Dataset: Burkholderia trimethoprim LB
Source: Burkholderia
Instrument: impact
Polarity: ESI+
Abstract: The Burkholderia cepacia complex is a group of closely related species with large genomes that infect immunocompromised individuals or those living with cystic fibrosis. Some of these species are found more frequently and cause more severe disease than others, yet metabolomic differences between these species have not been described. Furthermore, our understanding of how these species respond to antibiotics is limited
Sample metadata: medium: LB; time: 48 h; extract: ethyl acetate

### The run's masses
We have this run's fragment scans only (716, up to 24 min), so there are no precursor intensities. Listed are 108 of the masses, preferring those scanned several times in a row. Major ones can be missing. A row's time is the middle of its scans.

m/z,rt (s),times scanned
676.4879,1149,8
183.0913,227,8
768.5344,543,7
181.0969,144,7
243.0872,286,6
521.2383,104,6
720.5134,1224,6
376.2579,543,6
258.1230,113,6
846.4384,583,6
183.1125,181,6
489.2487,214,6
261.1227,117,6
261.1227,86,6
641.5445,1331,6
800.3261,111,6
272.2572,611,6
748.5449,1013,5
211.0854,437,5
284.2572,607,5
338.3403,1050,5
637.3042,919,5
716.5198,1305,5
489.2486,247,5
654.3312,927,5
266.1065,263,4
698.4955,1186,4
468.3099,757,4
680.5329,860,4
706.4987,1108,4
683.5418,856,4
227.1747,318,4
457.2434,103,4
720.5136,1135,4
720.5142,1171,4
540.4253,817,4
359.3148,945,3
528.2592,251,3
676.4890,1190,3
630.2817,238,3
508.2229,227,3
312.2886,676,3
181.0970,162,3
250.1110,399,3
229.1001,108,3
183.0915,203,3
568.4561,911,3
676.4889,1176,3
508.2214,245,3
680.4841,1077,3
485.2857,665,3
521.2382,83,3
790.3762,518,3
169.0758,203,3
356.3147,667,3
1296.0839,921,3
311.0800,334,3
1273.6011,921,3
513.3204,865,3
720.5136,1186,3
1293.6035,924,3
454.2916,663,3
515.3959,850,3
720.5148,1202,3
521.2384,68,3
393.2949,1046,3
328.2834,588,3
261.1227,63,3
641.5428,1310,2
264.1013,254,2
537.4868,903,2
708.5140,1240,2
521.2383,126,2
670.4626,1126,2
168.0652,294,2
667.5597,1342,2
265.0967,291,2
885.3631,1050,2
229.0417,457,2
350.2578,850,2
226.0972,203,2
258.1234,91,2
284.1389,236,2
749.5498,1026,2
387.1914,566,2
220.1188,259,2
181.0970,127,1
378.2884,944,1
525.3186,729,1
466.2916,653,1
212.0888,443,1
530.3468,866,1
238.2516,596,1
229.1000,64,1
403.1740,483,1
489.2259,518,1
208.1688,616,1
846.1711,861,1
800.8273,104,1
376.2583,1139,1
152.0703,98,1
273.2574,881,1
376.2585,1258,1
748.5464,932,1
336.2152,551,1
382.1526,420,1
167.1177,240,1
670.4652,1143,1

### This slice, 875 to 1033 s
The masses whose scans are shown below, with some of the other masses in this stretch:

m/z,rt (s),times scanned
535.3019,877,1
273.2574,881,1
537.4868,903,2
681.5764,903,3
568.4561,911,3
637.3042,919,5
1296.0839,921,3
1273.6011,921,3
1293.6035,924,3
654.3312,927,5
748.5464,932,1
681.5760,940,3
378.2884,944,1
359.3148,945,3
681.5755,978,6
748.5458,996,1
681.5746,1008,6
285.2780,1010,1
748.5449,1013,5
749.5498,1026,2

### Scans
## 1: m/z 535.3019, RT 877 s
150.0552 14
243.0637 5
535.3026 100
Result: Best ion formula, uncertain: C31H44NaO6+. This ion alone may not settle the call.

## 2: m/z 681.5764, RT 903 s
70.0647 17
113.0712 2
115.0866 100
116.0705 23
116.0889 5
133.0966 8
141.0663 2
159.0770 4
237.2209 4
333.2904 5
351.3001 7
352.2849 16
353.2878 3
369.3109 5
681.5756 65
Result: Tentatively CCCCCCCCCCCCCC(CC(=O)NC(CCCN)C(=O)O)OC(=O)CC(O)CCCCCCCC1CC1CCCCCC or a related isomer (C40H76N2O6, [M+H]+).
Peak assignments: 70.0647 = C4H8N+ | 115.0866 = C5H11N2O+ | 116.0705 = C5H10NO2+ | 133.0966 = C5H13N2O2+ | 159.0770 = C6H11N2O3+ | 333.2904 = C21H37N2O+ | 351.3001 = C21H39N2O2+ | 352.2849 = C21H38NO3+ | 369.3109 = C21H41N2O3+ | 681.5756 = C40H77N2O6+ (precursor)

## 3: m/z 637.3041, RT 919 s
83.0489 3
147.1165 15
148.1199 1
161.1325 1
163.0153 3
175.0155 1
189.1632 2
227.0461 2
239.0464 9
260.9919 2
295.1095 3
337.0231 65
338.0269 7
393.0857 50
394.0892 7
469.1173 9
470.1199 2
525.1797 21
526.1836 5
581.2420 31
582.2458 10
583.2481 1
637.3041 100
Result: Best ion formula, uncertain: C33H51O8P2+.
Possible structures for C33H50O8P2 [M+H]+ (probability): CC(C)(C)c1ccc(OP2(=O)OCC3(CO2)COP(=O)(Oc2ccc(C(C)(C)C)cc2C(C)(C)C)OC3)c(C(C)(C)C)c1 47% | not listed 53%
Peak assignments: 83.0489 = C5H7O+ | 147.1165 = C11H15+ | 163.0153 = C5H8O4P+ | 239.0464 = C11H12O4P+ | 337.0231 = C11H15O8P2+ | 393.0857 = C15H23O8P2+ | 469.1173 = C21H27O8P2+ | 525.1797 = C25H35O8P2+ | 581.2420 = C29H43O8P2+ | 637.3041 = C33H51O8P2+ (precursor)

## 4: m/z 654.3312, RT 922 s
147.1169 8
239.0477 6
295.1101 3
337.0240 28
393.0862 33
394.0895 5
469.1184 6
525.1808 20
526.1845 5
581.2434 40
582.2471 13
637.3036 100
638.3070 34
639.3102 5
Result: [M+NH4]+ of C33H50O8P2; best candidate, uncertain: CC(C)(C)c1ccc(OP2(=O)OCC3(CO2)COP(=O)(Oc2ccc(C(C)(C)C)cc2C(C)(C)C)OC3)c(C(C)(C)C)c1. This scan alone may not settle the call.
Possible structures for C33H50O8P2 [M+NH4]+ (probability): CC(C)(C)c1ccc(OP2(=O)OCC3(CO2)COP(=O)(Oc2ccc(C(C)(C)C)cc2C(C)(C)C)OC3)c(C(C)(C)C)c1 57% | not listed 43%
Peak assignments: 147.1169 = C11H15+ | 393.0862 = C15H23O8P2+ | 469.1184 = C21H27O8P2+ | 525.1808 = C25H35O8P2+ | 581.2434 = C29H43O8P2+ | 637.3036 = C33H51O8P2+

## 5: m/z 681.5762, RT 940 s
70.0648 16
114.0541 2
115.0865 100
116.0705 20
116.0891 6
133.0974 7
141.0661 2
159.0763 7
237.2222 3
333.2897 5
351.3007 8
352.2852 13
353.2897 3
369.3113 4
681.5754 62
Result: Tentatively CCCCCCCCCCCCCC(CC(=O)NC(CCCN)C(=O)O)OC(=O)CC(O)CCCCCCCC1CC1CCCCCC or a related isomer (C40H76N2O6, [M+H]+).
Peak assignments: 70.0648 = C4H8N+ | 115.0865 = C5H11N2O+ | 116.0705 = C5H10NO2+ | 133.0974 = C5H13N2O2+ | 159.0763 = C6H11N2O3+ | 333.2897 = C21H37N2O+ | 351.3007 = C21H39N2O2+ | 352.2852 = C21H38NO3+ | 369.3113 = C21H41N2O3+ | 681.5754 = C40H77N2O6+ (precursor)

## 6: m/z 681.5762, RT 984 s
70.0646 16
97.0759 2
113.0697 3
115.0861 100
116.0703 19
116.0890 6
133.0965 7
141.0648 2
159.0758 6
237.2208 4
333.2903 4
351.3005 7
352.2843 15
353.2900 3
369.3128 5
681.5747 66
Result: Tentatively CCCCCCCCCCCCCC(CC(=O)NC(CCCN)C(=O)O)OC(=O)CC(O)CCCCCCCC1CC1CCCCCC or a related isomer (C40H76N2O6, [M+H]+).
Peak assignments: 70.0646 = C4H8N+ | 115.0861 = C5H11N2O+ | 116.0703 = C5H10NO2+ | 133.0965 = C5H13N2O2+ | 159.0758 = C6H11N2O3+ | 333.2903 = C21H37N2O+ | 351.3005 = C21H39N2O2+ | 352.2843 = C21H38NO3+ | 369.3128 = C26H41O+ | 681.5747 = C40H77N2O6+ (precursor)

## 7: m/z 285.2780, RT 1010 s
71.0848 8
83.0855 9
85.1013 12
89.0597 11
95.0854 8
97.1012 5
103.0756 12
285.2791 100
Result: Tentatively stearic acid, CCCCCCCCCCCCCCCCCC(=O)O or a related isomer (C18H36O2, [M+H]+).
Peak assignments: 71.0848 = C5H11+ | 83.0855 = C6H11+ | 85.1013 = C6H13+ | 95.0854 = C7H11+ | 97.1012 = C7H13+ | 103.0756 = C5H11O2+ | 285.2791 = C18H37O2+ (precursor)

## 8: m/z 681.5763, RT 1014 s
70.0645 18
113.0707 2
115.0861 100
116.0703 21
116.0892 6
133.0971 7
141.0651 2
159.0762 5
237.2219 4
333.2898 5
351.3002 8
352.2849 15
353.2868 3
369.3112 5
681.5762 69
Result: Tentatively CCCCCCCCCCCCCC(CC(=O)NC(CCCN)C(=O)O)OC(=O)CC(O)CCCCCCCC1CC1CCCCCC or a related isomer (C40H76N2O6, [M+H]+).
Peak assignments: 70.0645 = C4H8N+ | 115.0861 = C5H11N2O+ | 116.0703 = C5H10NO2+ | 133.0971 = C5H13N2O2+ | 159.0762 = C6H11N2O3+ | 333.2898 = C21H37N2O+ | 351.3002 = C21H39N2O2+ | 352.2849 = C21H38NO3+ | 369.3112 = C21H41N2O3+ | 681.5762 = C40H77N2O6+ (precursor)

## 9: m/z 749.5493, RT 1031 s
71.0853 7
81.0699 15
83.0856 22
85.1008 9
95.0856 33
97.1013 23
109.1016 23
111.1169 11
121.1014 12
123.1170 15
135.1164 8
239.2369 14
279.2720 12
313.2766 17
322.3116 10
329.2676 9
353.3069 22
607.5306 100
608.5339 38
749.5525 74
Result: Probably PS O-34:1, C40H78NO9P, as [M+H]+. The selected precursor is its M+1 isotope peak.

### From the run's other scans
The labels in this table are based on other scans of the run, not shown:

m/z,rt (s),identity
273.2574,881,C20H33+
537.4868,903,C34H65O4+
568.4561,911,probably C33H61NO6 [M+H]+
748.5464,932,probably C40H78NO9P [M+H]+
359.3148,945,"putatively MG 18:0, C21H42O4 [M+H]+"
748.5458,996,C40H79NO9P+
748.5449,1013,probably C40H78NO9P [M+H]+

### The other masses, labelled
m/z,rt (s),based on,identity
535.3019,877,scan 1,tentatively C31H44NaO6+
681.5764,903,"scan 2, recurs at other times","tentatively CCCCCCCCCCCCCC(CC(=O)NC(CCCN)C(=O)O)OC(=O)CC(O)CCCCCCCC1CC1CCCCCC or an isomer, C40H76N2O6 [M+H]+ (perhaps background, or a peak's tail)"
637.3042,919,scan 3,tentatively C33H51O8P2+
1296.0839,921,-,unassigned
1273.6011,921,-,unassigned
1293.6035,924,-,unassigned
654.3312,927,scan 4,"tentatively CC(C)(C)c1ccc(OP2(=O)OCC3(CO2)COP(=O)(Oc2ccc(C(C)(C)C)cc2C(C)(C)C)OC3)c(C(C)(C)C)c1, C33H50O8P2 [M+NH4]+, usually a lab contaminant"
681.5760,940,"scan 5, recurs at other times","tentatively CCCCCCCCCCCCCC(CC(=O)NC(CCCN)C(=O)O)OC(=O)CC(O)CCCCCCCC1CC1CCCCCC or an isomer, C40H76N2O6 [M+H]+ (perhaps background, or a peak's tail)"
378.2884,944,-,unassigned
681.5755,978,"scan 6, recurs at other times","tentatively CCCCCCCCCCCCCC(CC(=O)NC(CCCN)C(=O)O)OC(=O)CC(O)CCCCCCCC1CC1CCCCCC or an isomer, C40H76N2O6 [M+H]+ (perhaps background, or a peak's tail)"
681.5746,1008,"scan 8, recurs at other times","tentatively CCCCCCCCCCCCCC(CC(=O)NC(CCCN)C(=O)O)OC(=O)CC(O)CCCCCCCC1CC1CCCCCC or an isomer, C40H76N2O6 [M+H]+ (perhaps background, or a peak's tail)"
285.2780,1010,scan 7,"tentatively stearic acid or an isomer, C18H36O2 [M+H]+"
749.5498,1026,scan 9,perhaps an isotope peak of C40H79NO9P+